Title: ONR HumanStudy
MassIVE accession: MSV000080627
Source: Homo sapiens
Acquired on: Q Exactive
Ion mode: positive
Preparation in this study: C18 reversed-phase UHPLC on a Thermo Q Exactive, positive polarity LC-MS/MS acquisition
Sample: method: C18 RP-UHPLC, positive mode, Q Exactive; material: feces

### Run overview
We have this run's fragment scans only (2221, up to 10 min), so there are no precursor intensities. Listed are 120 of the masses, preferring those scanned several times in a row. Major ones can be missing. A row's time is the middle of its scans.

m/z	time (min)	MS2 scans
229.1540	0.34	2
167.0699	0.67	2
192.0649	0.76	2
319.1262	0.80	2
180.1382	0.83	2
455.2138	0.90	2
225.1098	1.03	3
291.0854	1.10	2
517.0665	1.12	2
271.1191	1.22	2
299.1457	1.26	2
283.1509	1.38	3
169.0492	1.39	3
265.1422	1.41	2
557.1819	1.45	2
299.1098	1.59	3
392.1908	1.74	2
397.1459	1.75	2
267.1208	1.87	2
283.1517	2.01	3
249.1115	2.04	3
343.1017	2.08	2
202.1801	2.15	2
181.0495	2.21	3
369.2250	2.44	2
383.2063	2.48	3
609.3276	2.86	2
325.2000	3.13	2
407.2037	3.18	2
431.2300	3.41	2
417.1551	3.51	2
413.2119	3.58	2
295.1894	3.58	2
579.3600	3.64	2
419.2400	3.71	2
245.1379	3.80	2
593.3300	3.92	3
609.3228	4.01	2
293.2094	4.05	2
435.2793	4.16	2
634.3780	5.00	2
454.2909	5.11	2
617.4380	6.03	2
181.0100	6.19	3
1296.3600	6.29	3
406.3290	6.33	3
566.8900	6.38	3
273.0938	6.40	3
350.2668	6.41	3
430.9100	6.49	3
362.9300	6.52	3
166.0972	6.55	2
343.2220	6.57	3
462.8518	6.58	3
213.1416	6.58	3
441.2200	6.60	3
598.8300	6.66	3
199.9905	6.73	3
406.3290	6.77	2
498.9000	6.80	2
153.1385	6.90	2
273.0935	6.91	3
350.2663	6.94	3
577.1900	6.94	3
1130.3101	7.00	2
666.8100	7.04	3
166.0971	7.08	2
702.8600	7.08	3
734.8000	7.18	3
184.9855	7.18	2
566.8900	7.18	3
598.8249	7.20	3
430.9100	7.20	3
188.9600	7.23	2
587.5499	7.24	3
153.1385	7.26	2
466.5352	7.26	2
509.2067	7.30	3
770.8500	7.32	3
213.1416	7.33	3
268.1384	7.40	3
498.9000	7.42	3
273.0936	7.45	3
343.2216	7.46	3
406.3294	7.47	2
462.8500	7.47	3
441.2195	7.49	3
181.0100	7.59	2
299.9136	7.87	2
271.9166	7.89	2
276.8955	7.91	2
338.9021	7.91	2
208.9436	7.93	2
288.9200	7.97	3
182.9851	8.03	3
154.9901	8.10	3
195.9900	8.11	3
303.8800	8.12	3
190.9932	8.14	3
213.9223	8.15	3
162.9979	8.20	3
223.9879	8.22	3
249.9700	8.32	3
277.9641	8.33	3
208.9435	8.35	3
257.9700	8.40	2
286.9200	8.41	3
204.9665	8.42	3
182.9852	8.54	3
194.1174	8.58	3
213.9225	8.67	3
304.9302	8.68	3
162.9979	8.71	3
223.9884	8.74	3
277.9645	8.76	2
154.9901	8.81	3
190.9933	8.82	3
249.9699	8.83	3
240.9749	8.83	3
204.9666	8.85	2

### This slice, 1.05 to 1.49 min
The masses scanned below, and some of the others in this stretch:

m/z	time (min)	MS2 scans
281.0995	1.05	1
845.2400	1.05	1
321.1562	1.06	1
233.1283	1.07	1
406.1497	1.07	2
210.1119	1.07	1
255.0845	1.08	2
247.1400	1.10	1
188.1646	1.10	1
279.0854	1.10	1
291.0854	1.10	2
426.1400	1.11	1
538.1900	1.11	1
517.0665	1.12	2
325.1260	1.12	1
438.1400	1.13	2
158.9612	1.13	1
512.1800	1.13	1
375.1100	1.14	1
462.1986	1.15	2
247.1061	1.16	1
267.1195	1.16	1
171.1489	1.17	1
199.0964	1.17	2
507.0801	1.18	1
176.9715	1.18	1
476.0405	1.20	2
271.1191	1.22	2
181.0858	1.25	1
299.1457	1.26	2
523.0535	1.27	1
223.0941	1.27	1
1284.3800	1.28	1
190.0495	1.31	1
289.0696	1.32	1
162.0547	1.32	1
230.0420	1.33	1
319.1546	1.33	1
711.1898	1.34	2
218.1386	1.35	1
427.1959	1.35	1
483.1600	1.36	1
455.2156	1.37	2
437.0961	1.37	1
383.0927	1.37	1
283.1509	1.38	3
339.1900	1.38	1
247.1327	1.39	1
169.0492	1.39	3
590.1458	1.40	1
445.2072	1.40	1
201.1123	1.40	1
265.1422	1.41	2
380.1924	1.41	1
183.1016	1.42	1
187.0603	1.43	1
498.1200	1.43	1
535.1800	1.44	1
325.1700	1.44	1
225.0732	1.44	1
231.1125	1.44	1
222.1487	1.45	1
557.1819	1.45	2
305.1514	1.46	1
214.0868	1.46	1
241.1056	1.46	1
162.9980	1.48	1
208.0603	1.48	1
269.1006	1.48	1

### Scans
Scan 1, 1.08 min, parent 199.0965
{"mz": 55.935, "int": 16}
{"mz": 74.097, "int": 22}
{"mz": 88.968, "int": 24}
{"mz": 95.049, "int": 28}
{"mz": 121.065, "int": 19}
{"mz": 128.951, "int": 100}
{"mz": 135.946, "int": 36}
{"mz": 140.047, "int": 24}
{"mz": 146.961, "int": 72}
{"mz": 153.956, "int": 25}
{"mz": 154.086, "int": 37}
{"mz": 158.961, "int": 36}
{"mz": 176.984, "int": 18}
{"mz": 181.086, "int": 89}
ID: Composition C10H15O4+; not identified further. A better scan would help confirm this. Much of the strong signal is not assigned to this ion.

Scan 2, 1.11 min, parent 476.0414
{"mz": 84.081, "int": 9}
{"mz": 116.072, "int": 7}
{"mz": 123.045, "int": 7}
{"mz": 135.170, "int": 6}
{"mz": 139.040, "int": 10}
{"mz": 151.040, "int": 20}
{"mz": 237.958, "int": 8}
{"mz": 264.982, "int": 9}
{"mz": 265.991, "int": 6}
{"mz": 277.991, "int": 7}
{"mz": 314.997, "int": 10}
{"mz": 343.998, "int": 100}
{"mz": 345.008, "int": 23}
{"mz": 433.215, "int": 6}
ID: Neutral losses: C5H8O4 to 343.998. Small ions: 116.072 C5H10NO2+, 84.081 C5H10N+.

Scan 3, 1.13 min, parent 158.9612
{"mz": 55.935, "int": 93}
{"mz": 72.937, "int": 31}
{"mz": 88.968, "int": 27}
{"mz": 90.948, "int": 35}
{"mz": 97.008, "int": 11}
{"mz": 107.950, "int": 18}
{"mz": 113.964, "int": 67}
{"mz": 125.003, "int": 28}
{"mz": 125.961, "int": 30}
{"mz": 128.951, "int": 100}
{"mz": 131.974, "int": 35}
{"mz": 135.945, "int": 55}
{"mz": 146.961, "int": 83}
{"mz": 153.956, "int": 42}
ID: Reads as inorganic or metal-containing ion. (p = 0.80)

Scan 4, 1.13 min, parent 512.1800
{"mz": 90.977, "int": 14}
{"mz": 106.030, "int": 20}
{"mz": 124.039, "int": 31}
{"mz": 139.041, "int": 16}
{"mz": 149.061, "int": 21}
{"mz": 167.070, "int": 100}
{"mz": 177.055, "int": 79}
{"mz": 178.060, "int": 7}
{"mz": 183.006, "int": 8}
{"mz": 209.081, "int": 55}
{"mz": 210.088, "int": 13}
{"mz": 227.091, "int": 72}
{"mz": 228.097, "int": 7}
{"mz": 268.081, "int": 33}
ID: Ion C23H30NO12+, likely [M+H]+ of C23H29NO12; structure open. (p = 0.96).
Annotated peaks: 124.039 C6H6NO2+; 167.070 C9H11O3+; 177.055 C10H9O3+; 209.081 C11H13O4+; 210.088 C11H14O4+•; 227.091 C11H15O5+; 268.081 C12H14NO6+

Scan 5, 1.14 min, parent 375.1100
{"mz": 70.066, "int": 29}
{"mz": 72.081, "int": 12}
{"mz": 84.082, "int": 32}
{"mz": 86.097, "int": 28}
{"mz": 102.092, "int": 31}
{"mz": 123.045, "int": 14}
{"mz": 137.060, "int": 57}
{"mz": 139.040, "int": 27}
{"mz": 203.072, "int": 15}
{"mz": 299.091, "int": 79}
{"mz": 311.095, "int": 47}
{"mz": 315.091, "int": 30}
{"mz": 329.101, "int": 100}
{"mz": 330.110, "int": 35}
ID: Neutral losses: C2H4O2 to 315.091, CH2O2 + H2O to 311.095. Small ions: 123.045 C7H7O2+, 102.092 C5H12NO+, 86.097 C5H12N+, 84.082 C5H10N+, 72.081 C4H10N+, 70.066 C4H8N+. Possible markers: 86.097 (leucine or isoleucine immonium), 84.082 (lysine or pipecolate immonium), 70.066 (proline immonium).

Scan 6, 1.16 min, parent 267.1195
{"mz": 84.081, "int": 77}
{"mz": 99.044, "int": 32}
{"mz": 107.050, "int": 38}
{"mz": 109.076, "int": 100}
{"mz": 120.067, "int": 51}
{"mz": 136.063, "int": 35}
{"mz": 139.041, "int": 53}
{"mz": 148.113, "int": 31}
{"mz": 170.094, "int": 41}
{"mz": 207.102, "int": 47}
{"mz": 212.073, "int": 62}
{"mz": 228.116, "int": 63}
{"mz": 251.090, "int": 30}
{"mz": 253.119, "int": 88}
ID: Unknown.

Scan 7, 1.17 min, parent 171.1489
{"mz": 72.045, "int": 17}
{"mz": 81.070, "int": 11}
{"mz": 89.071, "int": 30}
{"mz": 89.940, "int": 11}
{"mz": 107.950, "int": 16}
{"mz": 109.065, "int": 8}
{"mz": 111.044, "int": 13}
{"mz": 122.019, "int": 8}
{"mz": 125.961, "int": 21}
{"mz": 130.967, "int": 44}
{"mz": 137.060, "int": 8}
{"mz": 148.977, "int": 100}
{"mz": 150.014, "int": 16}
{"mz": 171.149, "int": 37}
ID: Ion formula probably C9H19N2O+. Much of the strong signal is not assigned to this ion.

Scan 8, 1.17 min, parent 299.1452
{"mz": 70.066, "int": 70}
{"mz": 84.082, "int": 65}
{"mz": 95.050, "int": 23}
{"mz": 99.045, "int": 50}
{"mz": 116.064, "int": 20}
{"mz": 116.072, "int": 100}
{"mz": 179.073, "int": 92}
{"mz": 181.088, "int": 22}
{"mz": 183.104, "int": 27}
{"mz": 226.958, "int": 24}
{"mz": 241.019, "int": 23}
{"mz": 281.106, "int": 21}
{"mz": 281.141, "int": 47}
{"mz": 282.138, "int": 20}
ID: Small ions: 95.050 C6H7O+, 84.082 C5H10N+, 70.066 C4H8N+. Possible markers: 84.082 (lysine or pipecolate immonium), 70.066 (proline immonium).

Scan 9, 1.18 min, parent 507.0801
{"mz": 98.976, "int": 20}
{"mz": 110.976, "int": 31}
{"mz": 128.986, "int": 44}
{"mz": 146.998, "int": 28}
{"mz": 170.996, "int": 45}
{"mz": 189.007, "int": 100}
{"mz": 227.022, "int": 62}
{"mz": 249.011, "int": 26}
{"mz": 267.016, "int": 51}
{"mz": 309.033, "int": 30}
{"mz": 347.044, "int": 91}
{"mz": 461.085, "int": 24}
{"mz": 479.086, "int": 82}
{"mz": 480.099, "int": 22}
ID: Reads as metal adduct ion. (p = 0.75)

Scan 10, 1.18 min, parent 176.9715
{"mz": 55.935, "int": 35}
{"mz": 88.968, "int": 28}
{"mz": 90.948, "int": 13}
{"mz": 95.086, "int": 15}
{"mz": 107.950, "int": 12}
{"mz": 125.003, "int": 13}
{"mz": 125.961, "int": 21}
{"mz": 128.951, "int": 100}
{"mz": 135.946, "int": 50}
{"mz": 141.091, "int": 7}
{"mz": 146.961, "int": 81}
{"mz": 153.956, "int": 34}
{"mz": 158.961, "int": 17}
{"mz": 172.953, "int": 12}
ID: Reads as inorganic or metal-containing ion. (p = 0.80)

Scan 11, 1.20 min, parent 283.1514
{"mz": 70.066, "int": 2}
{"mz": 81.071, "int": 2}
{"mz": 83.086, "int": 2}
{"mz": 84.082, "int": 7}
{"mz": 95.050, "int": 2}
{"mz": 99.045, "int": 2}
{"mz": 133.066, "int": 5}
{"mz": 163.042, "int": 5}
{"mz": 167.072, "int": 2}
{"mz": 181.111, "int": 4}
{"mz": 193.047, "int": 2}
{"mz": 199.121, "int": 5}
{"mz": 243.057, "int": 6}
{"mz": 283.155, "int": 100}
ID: Small ions: 99.045 C5H7O2+, 84.082 C5H10N+, 83.086 C6H11+, 81.071 C6H9+, 70.066 C4H8N+. Possible markers: 84.082 (lysine or pipecolate immonium), 70.066 (proline immonium).

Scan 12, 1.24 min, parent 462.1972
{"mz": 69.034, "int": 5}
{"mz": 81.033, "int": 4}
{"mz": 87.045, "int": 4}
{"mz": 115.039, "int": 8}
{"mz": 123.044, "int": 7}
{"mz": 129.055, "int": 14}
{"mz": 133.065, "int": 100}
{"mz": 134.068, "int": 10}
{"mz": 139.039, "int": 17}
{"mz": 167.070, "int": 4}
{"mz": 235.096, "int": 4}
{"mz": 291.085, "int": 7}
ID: Ion C20H32NO11+, likely [M+NH4]+ of C20H28O11; structure open. (p = 0.99).
Annotated peaks: 69.034 C4H5O+; 81.033 C5H5O+; 87.045 C4H7O2+; 115.039 C5H7O3+; 123.044 C7H7O2+; 129.055 C6H9O3+; 133.065 C9H9O+; 139.039 C7H7O3+; 167.070 C9H11O3+; 235.096 C13H15O4+

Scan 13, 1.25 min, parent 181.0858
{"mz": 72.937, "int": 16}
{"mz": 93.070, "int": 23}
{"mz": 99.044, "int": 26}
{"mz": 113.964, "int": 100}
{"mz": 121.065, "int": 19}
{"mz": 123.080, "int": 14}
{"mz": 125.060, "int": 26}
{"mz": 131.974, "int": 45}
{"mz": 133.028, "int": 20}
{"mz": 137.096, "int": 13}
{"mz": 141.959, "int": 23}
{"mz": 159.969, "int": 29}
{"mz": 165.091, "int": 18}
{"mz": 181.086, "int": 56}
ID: Composition C10H13O3+; not identified further.

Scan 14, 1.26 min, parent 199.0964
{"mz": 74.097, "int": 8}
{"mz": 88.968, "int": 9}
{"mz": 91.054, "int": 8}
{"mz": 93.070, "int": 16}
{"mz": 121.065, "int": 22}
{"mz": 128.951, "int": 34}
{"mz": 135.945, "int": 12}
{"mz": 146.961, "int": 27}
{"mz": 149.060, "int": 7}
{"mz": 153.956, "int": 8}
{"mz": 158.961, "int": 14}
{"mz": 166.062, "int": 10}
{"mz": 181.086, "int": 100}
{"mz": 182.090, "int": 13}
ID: Ion C10H15O4+, likely [M+H]+ of C10H14O4; structure open. (p = 0.88).
Annotated peaks: 91.054 C7H7+; 93.070 C7H9+; 121.065 C8H9O+; 149.060 C9H9O2+; 166.062 C9H10O3+•; 181.086 C10H13O3+

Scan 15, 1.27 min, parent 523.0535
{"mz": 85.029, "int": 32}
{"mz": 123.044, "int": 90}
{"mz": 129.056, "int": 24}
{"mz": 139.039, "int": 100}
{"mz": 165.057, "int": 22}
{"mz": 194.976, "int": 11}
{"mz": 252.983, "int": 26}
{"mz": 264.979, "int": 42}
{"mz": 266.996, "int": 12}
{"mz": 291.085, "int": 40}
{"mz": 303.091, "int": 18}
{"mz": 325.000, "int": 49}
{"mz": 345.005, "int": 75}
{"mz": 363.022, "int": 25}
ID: Small ions: 85.029 C4H5O2+.

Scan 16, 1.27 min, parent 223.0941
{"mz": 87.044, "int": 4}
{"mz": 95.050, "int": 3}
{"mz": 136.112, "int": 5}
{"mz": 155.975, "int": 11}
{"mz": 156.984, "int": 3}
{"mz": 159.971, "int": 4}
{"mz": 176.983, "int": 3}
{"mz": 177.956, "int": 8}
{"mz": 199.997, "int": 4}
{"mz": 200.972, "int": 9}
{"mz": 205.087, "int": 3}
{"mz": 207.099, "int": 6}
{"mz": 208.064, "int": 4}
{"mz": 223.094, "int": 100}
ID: Small ions: 95.050 C6H7O+, 87.044 C4H7O2+.

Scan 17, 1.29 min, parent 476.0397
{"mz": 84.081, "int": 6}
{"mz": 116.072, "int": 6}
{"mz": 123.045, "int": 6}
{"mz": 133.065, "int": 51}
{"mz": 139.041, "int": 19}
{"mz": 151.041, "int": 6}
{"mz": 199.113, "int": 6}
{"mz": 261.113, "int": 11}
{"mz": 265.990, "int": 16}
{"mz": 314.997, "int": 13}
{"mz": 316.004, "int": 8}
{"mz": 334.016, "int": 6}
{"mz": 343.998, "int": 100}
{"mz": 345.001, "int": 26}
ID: Neutral losses: C5H8O4 to 343.998. Small ions: 123.045 C7H7O2+, 116.072 C5H10NO2+, 84.081 C5H10N+.

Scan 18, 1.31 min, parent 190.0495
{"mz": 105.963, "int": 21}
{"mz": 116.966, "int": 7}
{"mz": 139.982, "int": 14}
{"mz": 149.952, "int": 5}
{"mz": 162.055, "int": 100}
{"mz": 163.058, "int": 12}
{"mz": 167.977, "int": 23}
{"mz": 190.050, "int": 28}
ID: [M+H]+ of C10H7NO3, probably Kynurenic acid, O=C(O)c1cc(=O)c2ccccc2[nH]1. (p = 0.76). Likely class: Quinolines and derivatives.
Chance of each structure for C10H7NO3 [M+H]+: 0.76 Kynurenic acid, O=C(O)c1cc(=O)c2ccccc2[nH]1; 0.24 something else
Annotated peaks: 162.055 C9H8NO2+; 190.050 C10H8NO3+ (precursor)

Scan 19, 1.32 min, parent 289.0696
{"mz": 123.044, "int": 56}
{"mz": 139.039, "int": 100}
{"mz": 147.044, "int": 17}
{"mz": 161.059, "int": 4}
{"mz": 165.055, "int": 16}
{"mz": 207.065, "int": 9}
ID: Ion C15H13O6+, likely [M+H]+ of C15H12O6; structure open. (p = 0.80).
Chance of each structure: 0.18 O=C1C=CC(C2Oc3cc(O)cc(O)c3CC2O)=CC1=O as [M+H]+; 0.05 Epigallocatechin, Oc1cc(O)c2c(c1)OC(c1cc(O)c(O)c(O)c1)C(O)C2 as [M+H-H2O]+; 0.03 Oc1ccc2c(c1)OC1c3c(O)cc(O)cc3OC2C1O as [M+H]+; 0.74 something else
Annotated peaks: 123.044 C7H7O2+; 139.039 C7H7O3+; 147.044 C9H7O2+; 161.059 C10H9O2+; 165.055 C9H9O3+; 207.065 C11H11O4+

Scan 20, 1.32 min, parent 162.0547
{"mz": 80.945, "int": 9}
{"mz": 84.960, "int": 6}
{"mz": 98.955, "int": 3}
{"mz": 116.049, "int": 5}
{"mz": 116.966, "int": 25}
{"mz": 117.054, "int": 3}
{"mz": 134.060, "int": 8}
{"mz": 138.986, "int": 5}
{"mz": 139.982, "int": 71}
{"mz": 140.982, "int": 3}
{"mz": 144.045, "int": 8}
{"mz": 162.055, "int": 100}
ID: Composition C9H8NO2+; not identified further. May be an in-source fragment.

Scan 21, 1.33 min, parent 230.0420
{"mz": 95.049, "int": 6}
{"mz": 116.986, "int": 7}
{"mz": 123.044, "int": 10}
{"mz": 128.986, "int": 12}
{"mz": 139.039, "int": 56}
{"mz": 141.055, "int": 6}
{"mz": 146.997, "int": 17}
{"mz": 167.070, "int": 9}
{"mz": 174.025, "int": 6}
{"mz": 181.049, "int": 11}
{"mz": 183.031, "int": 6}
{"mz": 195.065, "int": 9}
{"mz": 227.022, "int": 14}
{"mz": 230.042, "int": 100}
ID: No confident match or formula.

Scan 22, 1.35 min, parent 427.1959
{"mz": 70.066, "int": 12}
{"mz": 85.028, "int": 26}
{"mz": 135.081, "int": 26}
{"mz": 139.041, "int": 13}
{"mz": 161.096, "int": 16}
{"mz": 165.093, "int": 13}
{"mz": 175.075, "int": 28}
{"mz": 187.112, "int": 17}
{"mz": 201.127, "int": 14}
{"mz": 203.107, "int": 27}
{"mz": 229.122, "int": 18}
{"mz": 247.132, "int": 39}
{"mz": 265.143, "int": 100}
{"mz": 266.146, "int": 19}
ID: Neutral losses: C6H10O5 to 265.143, C6H12O6 to 247.132. Small ions: 85.028 C4H5O2+, 70.066 C4H8N+.

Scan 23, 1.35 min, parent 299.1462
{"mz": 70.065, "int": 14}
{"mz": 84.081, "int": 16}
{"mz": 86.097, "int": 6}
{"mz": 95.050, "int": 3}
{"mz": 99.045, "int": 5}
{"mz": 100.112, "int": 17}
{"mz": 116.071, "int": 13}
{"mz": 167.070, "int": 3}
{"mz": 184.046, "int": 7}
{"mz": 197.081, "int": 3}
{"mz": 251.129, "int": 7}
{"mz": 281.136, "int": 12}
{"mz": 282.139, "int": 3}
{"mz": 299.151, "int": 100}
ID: Neutral losses: H2O to 281.136. Small ions: 116.071 C5H10NO2+, 100.112 C6H14N+, 99.045 C5H7O2+, 95.050 C6H7O+, 86.097 C5H12N+, 84.081 C5H10N+, 70.065 C4H8N+. Possible markers: 86.097 (leucine or isoleucine immonium), 84.081 (lysine or pipecolate immonium), 70.065 (proline immonium). Candidate ion formulas, none certain: C10H23N2O8+, score 0.41.

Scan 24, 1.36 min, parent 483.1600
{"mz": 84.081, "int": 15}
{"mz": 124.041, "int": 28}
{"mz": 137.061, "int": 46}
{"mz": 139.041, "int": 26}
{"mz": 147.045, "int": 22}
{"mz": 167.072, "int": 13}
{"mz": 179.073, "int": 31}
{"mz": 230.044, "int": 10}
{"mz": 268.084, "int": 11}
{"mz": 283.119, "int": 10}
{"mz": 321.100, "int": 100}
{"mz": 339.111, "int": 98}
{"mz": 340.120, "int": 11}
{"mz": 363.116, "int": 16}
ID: Small ions: 84.081 C5H10N+.

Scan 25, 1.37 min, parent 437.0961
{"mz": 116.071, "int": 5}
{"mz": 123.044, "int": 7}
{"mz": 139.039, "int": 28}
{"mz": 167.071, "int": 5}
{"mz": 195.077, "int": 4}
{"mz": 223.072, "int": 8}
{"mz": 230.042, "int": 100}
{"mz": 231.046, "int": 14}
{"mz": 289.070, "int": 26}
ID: Candidate ion formulas, none certain: C15H22N2O11P+, score 0.30.

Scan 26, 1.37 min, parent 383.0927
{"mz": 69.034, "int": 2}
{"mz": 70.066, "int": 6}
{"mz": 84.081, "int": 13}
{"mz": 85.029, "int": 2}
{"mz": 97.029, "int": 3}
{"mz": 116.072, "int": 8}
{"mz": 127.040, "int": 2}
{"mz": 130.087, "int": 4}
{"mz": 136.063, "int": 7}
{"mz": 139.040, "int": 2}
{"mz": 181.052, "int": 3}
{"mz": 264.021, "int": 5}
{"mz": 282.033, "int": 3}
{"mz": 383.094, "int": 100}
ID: Small ions: 97.029 C5H5O2+, 85.029 C4H5O2+, 84.081 C5H10N+, 70.066 C4H8N+, 69.034 C4H5O+. Possible markers: 84.081 (lysine or pipecolate immonium), 70.066 (proline immonium).

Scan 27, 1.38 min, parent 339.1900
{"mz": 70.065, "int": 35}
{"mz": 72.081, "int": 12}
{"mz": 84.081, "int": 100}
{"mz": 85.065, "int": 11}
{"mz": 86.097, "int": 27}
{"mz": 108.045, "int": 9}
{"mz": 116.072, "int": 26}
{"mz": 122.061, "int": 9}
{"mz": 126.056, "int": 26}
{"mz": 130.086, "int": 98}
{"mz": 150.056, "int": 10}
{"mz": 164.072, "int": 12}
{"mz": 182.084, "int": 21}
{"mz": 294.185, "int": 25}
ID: Small ions: 122.061 C7H8NO+, 108.045 C6H6NO+, 86.097 C5H12N+, 85.065 C5H9O+, 84.081 C5H10N+, 72.081 C4H10N+, 70.065 C4H8N+. Possible markers: 86.097 (leucine or isoleucine immonium), 84.081 (lysine or pipecolate immonium), 70.065 (proline immonium). Candidate ion formulas, none certain: C17H27N2O5+, score 0.09.

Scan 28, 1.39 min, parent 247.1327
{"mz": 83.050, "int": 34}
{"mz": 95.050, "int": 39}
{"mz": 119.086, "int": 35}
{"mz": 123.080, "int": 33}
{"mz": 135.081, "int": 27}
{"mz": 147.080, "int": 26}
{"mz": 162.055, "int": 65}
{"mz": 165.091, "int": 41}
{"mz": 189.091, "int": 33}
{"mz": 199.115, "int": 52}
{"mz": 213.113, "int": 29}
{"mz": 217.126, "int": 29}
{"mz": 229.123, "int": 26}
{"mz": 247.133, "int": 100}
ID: Neutral losses: H2O to 229.123. Small ions: 119.086 C9H11+, 95.050 C6H7O+, 83.050 C5H7O+.

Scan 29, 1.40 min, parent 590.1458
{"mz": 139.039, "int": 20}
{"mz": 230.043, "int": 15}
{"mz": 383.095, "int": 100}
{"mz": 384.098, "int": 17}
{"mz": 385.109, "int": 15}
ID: Candidate ion formulas, none certain: C22H28N3O16+, score 0.17.

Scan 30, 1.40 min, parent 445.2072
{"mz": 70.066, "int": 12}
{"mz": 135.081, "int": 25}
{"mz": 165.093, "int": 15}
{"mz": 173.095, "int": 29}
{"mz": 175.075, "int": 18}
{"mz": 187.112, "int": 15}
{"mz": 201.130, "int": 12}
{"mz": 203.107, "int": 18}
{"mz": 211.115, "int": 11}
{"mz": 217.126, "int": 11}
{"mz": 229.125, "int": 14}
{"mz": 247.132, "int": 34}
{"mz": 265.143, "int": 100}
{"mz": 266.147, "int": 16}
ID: Neutral losses: C6H12O6 to 265.143. Small ions: 70.066 C4H8N+.

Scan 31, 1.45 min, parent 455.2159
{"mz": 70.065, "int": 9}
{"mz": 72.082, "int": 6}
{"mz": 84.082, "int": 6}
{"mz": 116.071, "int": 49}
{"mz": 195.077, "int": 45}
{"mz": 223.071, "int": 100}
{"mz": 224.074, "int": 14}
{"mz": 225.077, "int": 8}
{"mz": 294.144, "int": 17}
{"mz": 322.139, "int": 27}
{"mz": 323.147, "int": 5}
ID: Small ions: 116.071 C5H10NO2+, 84.082 C5H10N+, 72.082 C4H10N+, 70.065 C4H8N+.

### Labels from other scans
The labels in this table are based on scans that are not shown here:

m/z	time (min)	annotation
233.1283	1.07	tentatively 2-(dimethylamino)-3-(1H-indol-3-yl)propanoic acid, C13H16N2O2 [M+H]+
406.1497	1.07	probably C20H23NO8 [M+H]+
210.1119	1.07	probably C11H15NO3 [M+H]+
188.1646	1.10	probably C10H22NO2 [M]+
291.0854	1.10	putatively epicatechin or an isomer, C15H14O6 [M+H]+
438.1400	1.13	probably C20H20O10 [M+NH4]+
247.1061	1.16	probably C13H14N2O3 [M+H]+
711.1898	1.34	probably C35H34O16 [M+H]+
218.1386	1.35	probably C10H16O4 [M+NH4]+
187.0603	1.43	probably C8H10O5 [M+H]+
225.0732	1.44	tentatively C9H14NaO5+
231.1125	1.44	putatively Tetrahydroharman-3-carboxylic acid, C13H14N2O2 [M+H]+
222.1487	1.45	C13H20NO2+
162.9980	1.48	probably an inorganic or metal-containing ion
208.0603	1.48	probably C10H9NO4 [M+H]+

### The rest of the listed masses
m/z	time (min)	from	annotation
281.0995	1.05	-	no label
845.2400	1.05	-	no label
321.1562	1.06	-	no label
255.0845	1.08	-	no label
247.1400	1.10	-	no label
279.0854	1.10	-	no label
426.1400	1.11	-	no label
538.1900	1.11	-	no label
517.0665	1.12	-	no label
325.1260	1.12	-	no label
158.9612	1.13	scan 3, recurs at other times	probably an inorganic or metal-containing ion (perhaps background, or a peak's tail)
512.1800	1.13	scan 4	probably C23H29NO12 [M+H]+
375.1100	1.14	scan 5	no label
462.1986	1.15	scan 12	probably C20H28O11 [M+NH4]+
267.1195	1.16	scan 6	no label
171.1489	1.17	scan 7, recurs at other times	tentatively C9H19N2O+ (the spectrum may be mixed) (perhaps background, or a peak's tail)
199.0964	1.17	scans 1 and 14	probably C10H14O4 [M+H]+
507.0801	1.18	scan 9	probably a metal adduct ion
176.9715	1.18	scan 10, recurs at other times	probably an inorganic or metal-containing ion (perhaps background, or a peak's tail)
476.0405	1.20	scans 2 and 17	no label
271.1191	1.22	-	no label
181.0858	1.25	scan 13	probably C10H13O3+
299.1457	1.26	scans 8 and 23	no label
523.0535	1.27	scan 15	no label
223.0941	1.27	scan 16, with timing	probably [M+Na]+ of the molecule that gives 218.1386 (C10H16O4)
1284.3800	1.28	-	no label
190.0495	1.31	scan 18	likely Kynurenic acid, C10H7NO3 [M+H]+
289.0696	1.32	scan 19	probably C15H12O6 [M+H]+
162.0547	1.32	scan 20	probably C9H8NO2+
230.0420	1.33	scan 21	no label
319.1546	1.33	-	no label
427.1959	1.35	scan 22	no label
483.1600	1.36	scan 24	no label
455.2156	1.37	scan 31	no label
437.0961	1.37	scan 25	no label
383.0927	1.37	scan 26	no label
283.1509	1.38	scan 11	no label
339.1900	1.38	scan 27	no label
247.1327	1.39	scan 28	no label
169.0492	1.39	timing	probably [M+H-H2O]+ of the molecule that gives 187.0603 (C8H10O5)
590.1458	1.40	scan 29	no label
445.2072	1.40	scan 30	no label
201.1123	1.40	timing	probably [M+H]+ of the molecule that gives 218.1386 (C10H16O4)
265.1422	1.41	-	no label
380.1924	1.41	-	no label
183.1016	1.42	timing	probably [M+H-H2O]+ of the molecule that gives 218.1386 (C10H16O4)
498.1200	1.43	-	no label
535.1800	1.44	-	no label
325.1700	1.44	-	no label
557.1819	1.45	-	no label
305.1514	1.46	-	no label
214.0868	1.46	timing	probably [M+H-NH3]+ of the molecule that gives 231.1125 (putatively Tetrahydroharman-3-carboxylic acid)
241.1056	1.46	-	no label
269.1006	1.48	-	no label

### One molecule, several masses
- At 1.35 min, 4 masses probably come from one molecule, C10H16O4: 218.1386 [M+NH4]+, 201.1123 [M+H]+, 223.0941 [M+Na]+ and 183.1016 [M+H-H2O]+.
- At 1.43 min, 2 masses probably come from one molecule, C8H10O5: 187.0603 [M+H]+ and 169.0492 [M+H-H2O]+.
- At 1.44 min, 2 masses probably come from one molecule, putatively Tetrahydroharman-3-carboxylic acid (C13H14N2O2): 231.1125 [M+H]+ and 214.0868 [M+H-NH3]+.